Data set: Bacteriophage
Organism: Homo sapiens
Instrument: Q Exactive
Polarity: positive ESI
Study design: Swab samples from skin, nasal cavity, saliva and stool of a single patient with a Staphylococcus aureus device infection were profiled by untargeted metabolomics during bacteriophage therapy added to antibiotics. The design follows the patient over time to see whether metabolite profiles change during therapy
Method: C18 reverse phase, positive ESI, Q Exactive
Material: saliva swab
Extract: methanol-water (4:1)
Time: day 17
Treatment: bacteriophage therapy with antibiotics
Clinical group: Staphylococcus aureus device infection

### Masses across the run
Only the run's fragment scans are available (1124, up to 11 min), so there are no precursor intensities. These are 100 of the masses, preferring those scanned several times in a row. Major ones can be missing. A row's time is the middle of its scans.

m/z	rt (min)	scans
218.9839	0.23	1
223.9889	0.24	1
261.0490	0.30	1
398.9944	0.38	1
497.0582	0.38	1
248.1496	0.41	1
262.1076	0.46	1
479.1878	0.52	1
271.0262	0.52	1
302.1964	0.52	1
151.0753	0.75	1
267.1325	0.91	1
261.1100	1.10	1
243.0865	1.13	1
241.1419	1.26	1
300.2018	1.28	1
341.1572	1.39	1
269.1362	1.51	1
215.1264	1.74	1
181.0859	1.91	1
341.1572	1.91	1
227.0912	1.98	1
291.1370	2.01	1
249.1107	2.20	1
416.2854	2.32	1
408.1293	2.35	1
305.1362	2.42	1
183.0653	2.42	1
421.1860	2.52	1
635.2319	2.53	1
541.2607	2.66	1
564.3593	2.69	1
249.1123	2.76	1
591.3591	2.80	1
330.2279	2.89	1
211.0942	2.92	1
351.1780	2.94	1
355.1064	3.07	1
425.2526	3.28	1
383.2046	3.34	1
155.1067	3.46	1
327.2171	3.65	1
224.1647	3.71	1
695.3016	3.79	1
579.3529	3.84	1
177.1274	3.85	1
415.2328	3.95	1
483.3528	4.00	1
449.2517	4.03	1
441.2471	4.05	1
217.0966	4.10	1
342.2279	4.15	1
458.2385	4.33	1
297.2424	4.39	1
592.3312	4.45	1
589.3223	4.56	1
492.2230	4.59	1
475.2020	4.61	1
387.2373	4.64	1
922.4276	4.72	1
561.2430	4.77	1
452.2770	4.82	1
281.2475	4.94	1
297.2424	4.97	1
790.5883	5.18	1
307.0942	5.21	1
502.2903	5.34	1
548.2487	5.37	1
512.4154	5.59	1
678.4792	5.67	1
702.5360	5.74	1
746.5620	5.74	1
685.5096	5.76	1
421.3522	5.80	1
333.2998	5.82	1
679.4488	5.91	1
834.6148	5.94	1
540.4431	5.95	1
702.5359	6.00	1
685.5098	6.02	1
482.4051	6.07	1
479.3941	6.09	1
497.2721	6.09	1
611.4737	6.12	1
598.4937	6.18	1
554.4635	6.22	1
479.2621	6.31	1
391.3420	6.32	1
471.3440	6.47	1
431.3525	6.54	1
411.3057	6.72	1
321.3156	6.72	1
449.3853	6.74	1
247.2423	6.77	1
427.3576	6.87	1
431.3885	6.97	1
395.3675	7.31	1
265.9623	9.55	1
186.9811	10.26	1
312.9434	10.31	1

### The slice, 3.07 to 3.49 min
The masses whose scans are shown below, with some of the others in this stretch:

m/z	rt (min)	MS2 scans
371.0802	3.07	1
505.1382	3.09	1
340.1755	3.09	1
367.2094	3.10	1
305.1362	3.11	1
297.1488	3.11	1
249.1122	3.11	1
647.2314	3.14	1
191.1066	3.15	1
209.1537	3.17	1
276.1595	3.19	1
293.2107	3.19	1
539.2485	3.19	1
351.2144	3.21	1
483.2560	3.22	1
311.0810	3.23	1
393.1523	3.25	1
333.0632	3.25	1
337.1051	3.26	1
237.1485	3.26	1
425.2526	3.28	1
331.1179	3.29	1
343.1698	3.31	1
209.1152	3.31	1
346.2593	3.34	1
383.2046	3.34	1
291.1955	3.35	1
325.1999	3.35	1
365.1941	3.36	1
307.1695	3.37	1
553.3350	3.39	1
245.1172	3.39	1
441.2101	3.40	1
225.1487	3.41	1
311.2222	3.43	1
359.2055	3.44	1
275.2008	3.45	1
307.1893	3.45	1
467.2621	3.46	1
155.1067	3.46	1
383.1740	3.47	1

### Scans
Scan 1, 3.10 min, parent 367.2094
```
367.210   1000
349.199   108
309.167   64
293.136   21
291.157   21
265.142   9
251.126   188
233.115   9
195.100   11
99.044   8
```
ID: Likely formula C18H32O6 ([M+Na]+, ion C18H32NaO6+). Confidence 0.87.
Fragment ions:
  99.044 C5H7O2+
  195.100 C9H16NaO3+
  233.115 C12H18NaO3+
  251.126 C12H20NaO4+
  265.142 C13H22NaO4+
  291.157 C15H24NaO4+
  293.136 C14H22NaO5+
  309.167 C15H26NaO5+
  349.199 C18H30NaO5+
  367.210 C18H32NaO6+ (precursor)

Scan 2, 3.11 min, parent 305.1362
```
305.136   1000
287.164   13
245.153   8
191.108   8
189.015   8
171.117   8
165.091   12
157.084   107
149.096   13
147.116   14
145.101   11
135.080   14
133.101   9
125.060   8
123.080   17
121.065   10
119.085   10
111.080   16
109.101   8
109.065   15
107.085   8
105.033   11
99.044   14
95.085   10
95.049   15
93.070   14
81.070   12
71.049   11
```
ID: Likely formula C15H22O5 ([M+Na]+, ion C15H22NaO5+). Confidence 0.75.
Fragment ions:
  71.049 C4H7O+
  81.070 C6H9+
  93.070 C7H9+
  95.049 C6H7O+
  95.085 C7H11+
  99.044 C5H7O2+
  105.033 C7H5O+
  107.085 C8H11+
  109.065 C7H9O+
  109.101 C8H13+
  111.080 C7H11O+
  119.085 C9H11+
  121.065 C8H9O+
  123.080 C8H11O+
  125.060 C7H9O2+
  133.101 C10H13+
  135.080 C9H11O+
  145.101 C11H13+
  147.116 C11H15+
  149.096 C10H13O+
  157.084 C6H14NaO3+
  165.091 C10H13O2+
  171.117 C13H15+
  305.136 C15H22NaO5+ (precursor)

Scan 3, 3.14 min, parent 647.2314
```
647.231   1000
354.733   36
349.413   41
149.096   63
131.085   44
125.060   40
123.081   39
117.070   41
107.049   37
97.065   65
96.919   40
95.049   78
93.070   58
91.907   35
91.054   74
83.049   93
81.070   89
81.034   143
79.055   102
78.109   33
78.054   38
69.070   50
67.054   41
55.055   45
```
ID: Best ion formula, uncertain: C30H40NaO14+. A better scan would help confirm this. Confidence 0.74.
Ranked candidates for C30H40O14 [M+Na]+:
  COC(=O)C1=CC(OC(=O)C(C)O)CC2C3(C)CC(c4ccoc4)OC(=O)C3CC(OC3OC(CO)C(O)C(O)C3O)C12C, p=0.13
  other, p=0.87
Fragment ions:
  55.055 C4H7+
  67.054 C5H7+
  69.070 C5H9+
  79.055 C6H7+
  81.034 C5H5O+
  81.070 C6H9+
  83.049 C5H7O+
  91.054 C7H7+
  93.070 C7H9+
  95.049 C6H7O+
  97.065 C6H9O+
  107.049 C7H7O+
  117.070 C9H9+
  123.081 C8H11O+
  125.060 C7H9O2+
  131.085 C10H11+
  149.096 C10H13O+
  647.231 C30H40NaO14+ (precursor)

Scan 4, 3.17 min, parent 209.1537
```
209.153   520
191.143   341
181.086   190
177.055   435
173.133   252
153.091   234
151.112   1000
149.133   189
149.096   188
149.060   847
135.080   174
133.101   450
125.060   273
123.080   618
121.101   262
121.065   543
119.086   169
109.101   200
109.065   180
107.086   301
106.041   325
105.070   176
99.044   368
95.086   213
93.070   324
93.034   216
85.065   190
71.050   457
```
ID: Likely formula C13H20O2 ([M+H]+, ion C13H21O2+). Confidence 0.77.
Ranked candidates for C13H20O2 [M+H]+:
  CC(=O)C=CC12OC1(C)CCCC2(C)C, p=0.15
  3,5,5-trimethyl-4-(3-oxobutyl)cyclohex-2-en-1-one, CC(=O)CCC1C(C)=CC(=O)CC1(C)C, p=0.09
  other, p=0.76
Fragment ions:
  71.050 C4H7O+
  85.065 C5H9O+
  93.034 C6H5O+
  93.070 C7H9+
  95.086 C7H11+
  99.044 C5H7O2+
  105.070 C8H9+
  106.041 C7H6O+•
  107.086 C8H11+
  109.065 C7H9O+
  109.101 C8H13+
  119.086 C9H11+
  121.065 C8H9O+
  121.101 C9H13+
  123.080 C8H11O+
  125.060 C7H9O2+
  133.101 C10H13+
  135.080 C9H11O+
  149.096 C10H13O+
  149.133 C11H17+
  151.112 C10H15O+
  153.091 C9H13O2+
  173.133 C13H17+
  191.143 C13H19O+
  209.153 C13H21O2+ (precursor)

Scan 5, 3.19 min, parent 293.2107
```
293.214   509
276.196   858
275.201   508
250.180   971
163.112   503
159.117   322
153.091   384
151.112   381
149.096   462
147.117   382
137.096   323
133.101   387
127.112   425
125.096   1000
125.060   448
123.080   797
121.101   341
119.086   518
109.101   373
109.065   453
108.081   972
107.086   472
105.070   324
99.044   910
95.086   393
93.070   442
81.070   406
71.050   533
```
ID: Likely formula C18H28O3 ([M+H]+, ion C18H29O3+). Confidence 0.81.
Fragment ions:
  71.050 C4H7O+
  81.070 C6H9+
  93.070 C7H9+
  95.086 C7H11+
  99.044 C5H7O2+
  105.070 C8H9+
  107.086 C8H11+
  109.065 C7H9O+
  109.101 C8H13+
  119.086 C9H11+
  121.101 C9H13+
  123.080 C8H11O+
  125.060 C7H9O2+
  125.096 C8H13O+
  127.112 C8H15O+
  133.101 C10H13+
  137.096 C9H13O+
  147.117 C11H15+
  149.096 C10H13O+
  151.112 C10H15O+
  153.091 C9H13O2+
  159.117 C12H15+
  163.112 C11H15O+
  275.201 C18H27O2+
  293.214 C18H29O3+ (precursor)

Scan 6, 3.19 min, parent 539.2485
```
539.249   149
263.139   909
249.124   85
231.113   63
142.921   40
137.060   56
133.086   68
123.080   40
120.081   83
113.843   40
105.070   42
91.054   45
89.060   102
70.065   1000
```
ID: Likely formula C28H34N4O7 ([M+H]+, ion C28H35N4O7+). Confidence 0.96. Class: Polypeptides.
Ranked candidates for C28H34N4O7 [M+H]+:
  NC(CCC(=O)O)C(=O)NC(Cc1ccccc1)C(=O)N1CCCC1C(=O)NC(Cc1ccccc1)C(=O)O (in silico), p=0.21
  other, p=0.79
Fragment ions:
  70.065 C4H8N+
  91.054 C7H7+
  105.070 C8H9+
  120.081 C8H10N+
  123.080 C8H11O+
  137.060 C8H9O2+
  231.113 C13H15N2O2+
  249.124 C13H17N2O3+
  263.139 C14H19N2O3+
  539.249 C28H35N4O7+ (precursor)

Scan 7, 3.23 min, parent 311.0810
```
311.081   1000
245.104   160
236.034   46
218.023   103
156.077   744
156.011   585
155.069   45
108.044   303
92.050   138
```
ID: [M+H]+ of Sulfadimethoxine (C12H14N4O4S); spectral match. COc1cc(NS(=O)(=O)c2ccc(N)cc2)nc(OC)n1 The isomer Sulfadoxine (COc1ncnc(NS(=O)(=O)c2ccc(N)cc2)c1OC) fits about as well. Belongs to Benzenoids / Benzene and substituted derivatives.
Fragment ions:
  92.050 C6H6N+
  108.044 C6H6NO+
  156.011 C6H6NO2S+
  156.077 C6H10N3O2+
  218.023 C6H8N3O4S+
  245.104 C12H13N4O2+
  311.081 C12H15N4O4S+ (precursor)

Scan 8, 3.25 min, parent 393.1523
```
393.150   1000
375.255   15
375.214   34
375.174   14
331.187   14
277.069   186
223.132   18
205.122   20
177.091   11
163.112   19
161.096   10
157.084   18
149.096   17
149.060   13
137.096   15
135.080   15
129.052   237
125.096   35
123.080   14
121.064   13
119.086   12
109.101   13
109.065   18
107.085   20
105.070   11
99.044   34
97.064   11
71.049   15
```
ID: Likely formula C18H26O8 ([M+Na]+, ion C18H26NaO8+). Confidence 0.79.
Fragment ions:
  71.049 C4H7O+
  97.064 C6H9O+
  99.044 C5H7O2+
  105.070 C8H9+
  107.085 C8H11+
  109.065 C7H9O+
  109.101 C8H13+
  119.086 C9H11+
  121.064 C8H9O+
  123.080 C8H11O+
  125.096 C8H13O+
  129.052 C4H10NaO3+
  135.080 C9H11O+
  137.096 C9H13O+
  149.060 C9H9O2+
  149.096 C10H13O+
  157.084 C6H14NaO3+
  161.096 C11H13O+
  163.112 C11H15O+
  177.091 C11H13O2+
  205.122 C13H17O2+
  277.069 C12H14NaO6+
  393.150 C18H26NaO8+ (precursor)

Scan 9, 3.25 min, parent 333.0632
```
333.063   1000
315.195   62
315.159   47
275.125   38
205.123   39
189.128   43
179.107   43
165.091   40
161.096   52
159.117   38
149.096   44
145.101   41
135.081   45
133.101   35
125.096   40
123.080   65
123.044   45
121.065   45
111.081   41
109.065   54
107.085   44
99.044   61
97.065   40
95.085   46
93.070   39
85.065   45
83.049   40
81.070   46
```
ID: Comes out with scan 7, and together they fit one molecule, C12H14N4O4S, as [M+H]+ there and [M+Na]+ here. [M+Na]+ of C12H14N4O4S, probably Sulfadimethoxine, COc1cc(NS(=O)(=O)c2ccc(N)cc2)nc(OC)n1. Confidence 0.74. Class: Benzene and substituted derivatives. This ion alone may not settle the call.
Fragment ions:
  81.070 C6H9+
  83.049 C5H7O+
  85.065 C5H9O+
  93.070 C7H9+
  95.085 C7H11+
  97.065 C6H9O+
  99.044 C5H7O2+
  107.085 C8H11+
  109.065 C7H9O+
  111.081 C7H11O+
  121.065 C8H9O+
  123.044 C7H7O2+
  123.080 C8H11O+
  125.096 C8H13O+
  133.101 C10H13+
  135.081 C9H11O+
  149.096 C10H13O+
  165.091 C10H13O2+
  333.063 C12H14N4NaO4S+ (precursor)

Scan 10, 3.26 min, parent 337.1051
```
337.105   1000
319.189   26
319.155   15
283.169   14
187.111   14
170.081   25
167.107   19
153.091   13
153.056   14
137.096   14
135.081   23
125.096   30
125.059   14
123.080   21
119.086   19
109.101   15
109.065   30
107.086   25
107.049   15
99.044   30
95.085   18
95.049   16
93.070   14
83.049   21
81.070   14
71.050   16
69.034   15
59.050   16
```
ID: Best ion formula, uncertain: C18H18NaO5+. This spectrum alone may not be enough to confirm it. Confidence 0.54.
Fragment ions:
  59.050 C3H7O+
  69.034 C4H5O+
  71.050 C4H7O+
  81.070 C6H9+
  83.049 C5H7O+
  93.070 C7H9+
  95.049 C6H7O+
  95.085 C7H11+
  99.044 C5H7O2+
  107.049 C7H7O+
  107.086 C8H11+
  109.065 C7H9O+
  109.101 C8H13+
  119.086 C9H11+
  123.080 C8H11O+
  125.059 C7H9O2+
  125.096 C8H13O+
  135.081 C9H11O+
  137.096 C9H13O+
  153.091 C9H13O2+
  167.107 C10H15O2+
  187.111 C13H15O+
  337.105 C18H18NaO5+ (precursor)

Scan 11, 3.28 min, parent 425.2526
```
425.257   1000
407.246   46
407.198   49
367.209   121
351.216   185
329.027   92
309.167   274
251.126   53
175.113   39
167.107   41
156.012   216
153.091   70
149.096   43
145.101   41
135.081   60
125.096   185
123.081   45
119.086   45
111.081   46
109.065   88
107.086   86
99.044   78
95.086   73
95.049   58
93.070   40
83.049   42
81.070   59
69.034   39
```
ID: Fragments with one fitting formula: 149.096 C10H13O+, 145.101 C11H13+, 135.081 C9H11O+, 125.096 C8H13O+, 119.086 C9H11+, 111.081 C7H11O+, 109.065 C7H9O+, 107.086 C8H11+, 99.044 C5H7O2+, 95.086 C7H11+, 95.049 C6H7O+, 93.070 C7H9+, 83.049 C5H7O+, 81.070 C6H9+, 69.034 C4H5O+. Formula: undetermined. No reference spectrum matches.

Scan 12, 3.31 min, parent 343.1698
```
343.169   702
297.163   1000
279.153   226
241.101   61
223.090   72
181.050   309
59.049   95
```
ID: Best ion formula, uncertain: C16H27N2O4S+. Confidence 0.73.
Fragment ions:
  59.049 C3H7O+
  181.050 C9H9O4+
  223.090 C11H15N2OS+
  241.101 C11H17N2O2S+
  279.153 C15H23N2OS+
  297.163 C15H25N2O2S+
  343.169 C16H27N2O4S+ (precursor)

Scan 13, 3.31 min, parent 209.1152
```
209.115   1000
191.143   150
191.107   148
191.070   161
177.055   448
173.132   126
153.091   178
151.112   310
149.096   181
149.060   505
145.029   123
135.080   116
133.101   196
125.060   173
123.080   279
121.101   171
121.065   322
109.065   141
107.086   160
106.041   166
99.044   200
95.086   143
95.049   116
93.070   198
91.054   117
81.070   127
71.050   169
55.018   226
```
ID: Best ion formula, uncertain: C10H18NaO3+. This spectrum alone may not be enough to confirm it. Confidence 0.73.
Fragment ions:
  55.018 C3H3O+
  71.050 C4H7O+
  81.070 C6H9+
  91.054 C7H7+
  93.070 C7H9+
  95.049 C6H7O+
  95.086 C7H11+
  99.044 C5H7O2+
  107.086 C8H11+
  109.065 C7H9O+
  121.065 C8H9O+
  121.101 C9H13+
  123.080 C8H11O+
  125.060 C7H9O2+
  133.101 C10H13+
  135.080 C9H11O+
  149.096 C10H13O+
  151.112 C10H15O+
  153.091 C9H13O2+
  209.115 C10H18NaO3+ (precursor)

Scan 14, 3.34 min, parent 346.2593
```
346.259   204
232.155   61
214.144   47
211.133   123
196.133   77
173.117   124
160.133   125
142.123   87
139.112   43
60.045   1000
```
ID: Best ion formula, uncertain: C18H36NO5+. A better scan would help confirm this. Confidence 0.83.
Fragment ions:
  139.112 C9H15O+
  160.133 C8H18NO2+
  173.117 C9H17O3+
  214.144 C11H20NO3+
  232.155 C11H22NO4+
  346.259 C18H36NO5+ (precursor)

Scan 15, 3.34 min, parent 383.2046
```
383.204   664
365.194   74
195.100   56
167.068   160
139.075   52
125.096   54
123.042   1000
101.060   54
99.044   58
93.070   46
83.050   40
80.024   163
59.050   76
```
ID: Best ion formula, uncertain: C18H32NaO7+. A better scan would help confirm this. Confidence 0.63.
Ranked candidates for C18H32O7 [M+Na]+:
  Tributyl citrate, CCCCOC(=O)CC(O)(CC(=O)OCCCC)C(=O)OCCCC, p=0.18
  other, p=0.82
Fragment ions:
  59.050 C3H7O+
  83.050 C5H7O+
  93.070 C7H9+
  99.044 C5H7O2+
  101.060 C5H9O2+
  123.042 C5H8NaO2+
  125.096 C8H13O+
  139.075 C8H11O2+
  167.068 C7H12NaO3+
  195.100 C9H16NaO3+
  365.194 C18H30NaO6+
  383.204 C18H32NaO7+ (precursor)

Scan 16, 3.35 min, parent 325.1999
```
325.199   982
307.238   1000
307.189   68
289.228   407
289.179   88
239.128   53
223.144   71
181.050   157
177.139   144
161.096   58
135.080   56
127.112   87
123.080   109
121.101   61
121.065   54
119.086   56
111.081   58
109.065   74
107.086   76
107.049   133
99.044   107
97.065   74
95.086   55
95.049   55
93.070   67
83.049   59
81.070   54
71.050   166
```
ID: Fragments with one fitting formula: 135.080 C9H11O+, 127.112 C8H15O+, 123.080 C8H11O+, 121.101 C9H13+, 121.065 C8H9O+, 119.086 C9H11+, 111.081 C7H11O+, 109.065 C7H9O+, 107.086 C8H11+, 107.049 C7H7O+, 99.044 C5H7O2+, 97.065 C6H9O+, 95.086 C7H11+, 95.049 C6H7O+, 93.070 C7H9+, 83.049 C5H7O+, 81.070 C6H9+, 71.050 C4H7O+. Formula: undetermined. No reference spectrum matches.

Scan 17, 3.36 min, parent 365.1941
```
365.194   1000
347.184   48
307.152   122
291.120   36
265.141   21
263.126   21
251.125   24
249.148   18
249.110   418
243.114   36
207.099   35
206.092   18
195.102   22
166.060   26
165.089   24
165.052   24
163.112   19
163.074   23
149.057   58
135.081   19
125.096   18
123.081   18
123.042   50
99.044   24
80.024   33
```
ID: Likely formula C18H30O6 ([M+Na]+, ion C18H30NaO6+). A better scan would help confirm this. Confidence 0.72.
Fragment ions:
  99.044 C5H7O2+
  123.042 C5H8NaO2+
  123.081 C8H11O+
  125.096 C8H13O+
  135.081 C9H11O+
  149.057 C7H10NaO2+
  163.112 C11H15O+
  165.052 C7H10NaO3+
  165.089 C8H14NaO2+
  195.102 C11H15O3+
  207.099 C10H16NaO3+
  249.110 C12H18NaO4+
  249.148 C15H21O3+
  251.125 C12H20NaO4+
  263.126 C13H20NaO4+
  265.141 C13H22NaO4+
  291.120 C14H20NaO5+
  307.152 C15H24NaO5+
  347.184 C18H28NaO5+
  365.194 C18H30NaO6+ (precursor)

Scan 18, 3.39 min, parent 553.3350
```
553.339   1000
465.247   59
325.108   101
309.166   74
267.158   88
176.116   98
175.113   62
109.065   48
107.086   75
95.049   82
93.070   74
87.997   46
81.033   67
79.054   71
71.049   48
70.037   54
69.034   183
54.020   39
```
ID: Fragments with one fitting formula: 109.065 C7H9O+, 107.086 C8H11+, 95.049 C6H7O+, 93.070 C7H9+, 81.033 C5H5O+, 79.054 C6H7+, 71.049 C4H7O+, 69.034 C4H5O+. Formula: undetermined. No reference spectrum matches.

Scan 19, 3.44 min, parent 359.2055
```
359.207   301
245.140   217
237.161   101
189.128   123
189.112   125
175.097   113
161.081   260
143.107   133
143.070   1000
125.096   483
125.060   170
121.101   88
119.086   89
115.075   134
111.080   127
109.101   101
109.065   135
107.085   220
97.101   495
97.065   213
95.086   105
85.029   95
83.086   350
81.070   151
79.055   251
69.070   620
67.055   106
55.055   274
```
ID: Likely formula C18H30O7 ([M+H]+, ion C18H31O7+). A better scan would help confirm this. Confidence 0.77.
Ranked candidates for C18H30O7 [M+H]+:
  9-[(8-carboxyoctanoyl)oxy]-9-oxononanoic acid, O=C(O)CCCCCCCC(=O)OC(=O)CCCCCCCC(=O)O, p=0.11
  other, p=0.89
Fragment ions:
  55.055 C4H7+
  67.055 C5H7+
  69.070 C5H9+
  79.055 C6H7+
  81.070 C6H9+
  83.086 C6H11+
  85.029 C4H5O2+
  95.086 C7H11+
  97.065 C6H9O+
  97.101 C7H13+
  107.085 C8H11+
  109.065 C7H9O+
  109.101 C8H13+
  111.080 C7H11O+
  115.075 C6H11O2+
  119.086 C9H11+
  121.101 C9H13+
  125.060 C7H9O2+
  125.096 C8H13O+
  143.070 C7H11O3+
  143.107 C8H15O2+
  161.081 C7H13O4+
  175.097 C8H15O4+
  189.112 C9H17O4+
  189.128 C13H17O+
  245.140 C12H21O5+
  359.207 C18H31O7+ (precursor)

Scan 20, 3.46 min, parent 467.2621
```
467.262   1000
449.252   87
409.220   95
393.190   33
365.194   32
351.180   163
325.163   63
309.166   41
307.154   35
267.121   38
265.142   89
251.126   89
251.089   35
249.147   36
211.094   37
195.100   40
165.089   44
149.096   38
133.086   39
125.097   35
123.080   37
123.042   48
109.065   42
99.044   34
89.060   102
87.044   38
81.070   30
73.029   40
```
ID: Likely formula C23H40O8 ([M+Na]+, ion C23H40NaO8+). Confidence 0.77.
Fragment ions:
  73.029 C3H5O2+
  81.070 C6H9+
  87.044 C4H7O2+
  89.060 C4H9O2+
  99.044 C5H7O2+
  109.065 C7H9O+
  123.042 C5H8NaO2+
  123.080 C8H11O+
  125.097 C8H13O+
  133.086 C6H13O3+
  149.096 C10H13O+
  165.089 C8H14NaO2+
  195.100 C9H16NaO3+
  211.094 C9H16NaO4+
  249.147 C13H22NaO3+
  251.089 C11H16NaO5+
  251.126 C12H20NaO4+
  265.142 C13H22NaO4+
  267.121 C12H20NaO5+
  325.163 C15H26NaO6+
  365.194 C18H30NaO6+
  393.190 C19H30NaO7+
  409.220 C20H34NaO7+
  449.252 C23H38NaO7+
  467.262 C23H40NaO8+ (precursor)

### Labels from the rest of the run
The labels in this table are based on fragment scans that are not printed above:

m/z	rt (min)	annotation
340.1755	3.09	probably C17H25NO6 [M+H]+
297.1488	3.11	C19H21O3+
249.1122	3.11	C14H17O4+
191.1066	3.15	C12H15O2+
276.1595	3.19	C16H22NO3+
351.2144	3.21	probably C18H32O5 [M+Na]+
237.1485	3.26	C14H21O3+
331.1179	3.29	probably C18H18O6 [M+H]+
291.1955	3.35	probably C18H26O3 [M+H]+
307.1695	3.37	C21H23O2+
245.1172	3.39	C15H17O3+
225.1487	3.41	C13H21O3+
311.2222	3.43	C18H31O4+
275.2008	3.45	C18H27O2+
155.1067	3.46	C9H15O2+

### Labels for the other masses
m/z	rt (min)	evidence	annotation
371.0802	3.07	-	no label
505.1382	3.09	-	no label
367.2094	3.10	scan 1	probably C18H32O6 [M+Na]+
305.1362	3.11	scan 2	probably C15H22O5 [M+Na]+
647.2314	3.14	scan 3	tentatively C30H40NaO14+
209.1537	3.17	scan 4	probably C13H20O2 [M+H]+
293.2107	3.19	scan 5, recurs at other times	probably C18H28O3 [M+H]+ (perhaps background, or a peak's tail)
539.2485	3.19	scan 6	probably C28H34N4O7 [M+H]+
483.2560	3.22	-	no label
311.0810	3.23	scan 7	putatively Sulfadimethoxine or an isomer, C12H14N4O4S [M+H]+, often an added standard
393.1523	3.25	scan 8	probably C18H26O8 [M+Na]+
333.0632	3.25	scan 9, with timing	probably [M+Na]+ of the molecule that gives 311.0810 (putatively Sulfadimethoxine or an isomer), often an added standard
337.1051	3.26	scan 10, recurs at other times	tentatively C18H18NaO5+ (perhaps background, or a peak's tail)
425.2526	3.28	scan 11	no label
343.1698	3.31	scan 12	tentatively C16H27N2O4S+
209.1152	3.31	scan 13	tentatively C10H18NaO3+
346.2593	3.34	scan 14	tentatively C18H36NO5+
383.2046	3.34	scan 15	tentatively C18H32NaO7+
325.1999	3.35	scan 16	no label
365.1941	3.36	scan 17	probably C18H30O6 [M+Na]+
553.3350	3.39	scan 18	no label
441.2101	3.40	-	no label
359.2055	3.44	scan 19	probably C18H30O7 [M+H]+
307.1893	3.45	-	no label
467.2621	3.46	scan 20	probably C23H40O8 [M+Na]+
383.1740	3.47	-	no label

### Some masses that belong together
- At 3.23 min, 2 masses probably come from one molecule, putatively Sulfadimethoxine or an isomer (C12H14N4O4S), often an added standard: 311.0810 [M+H]+ and 333.0632 [M+Na]+.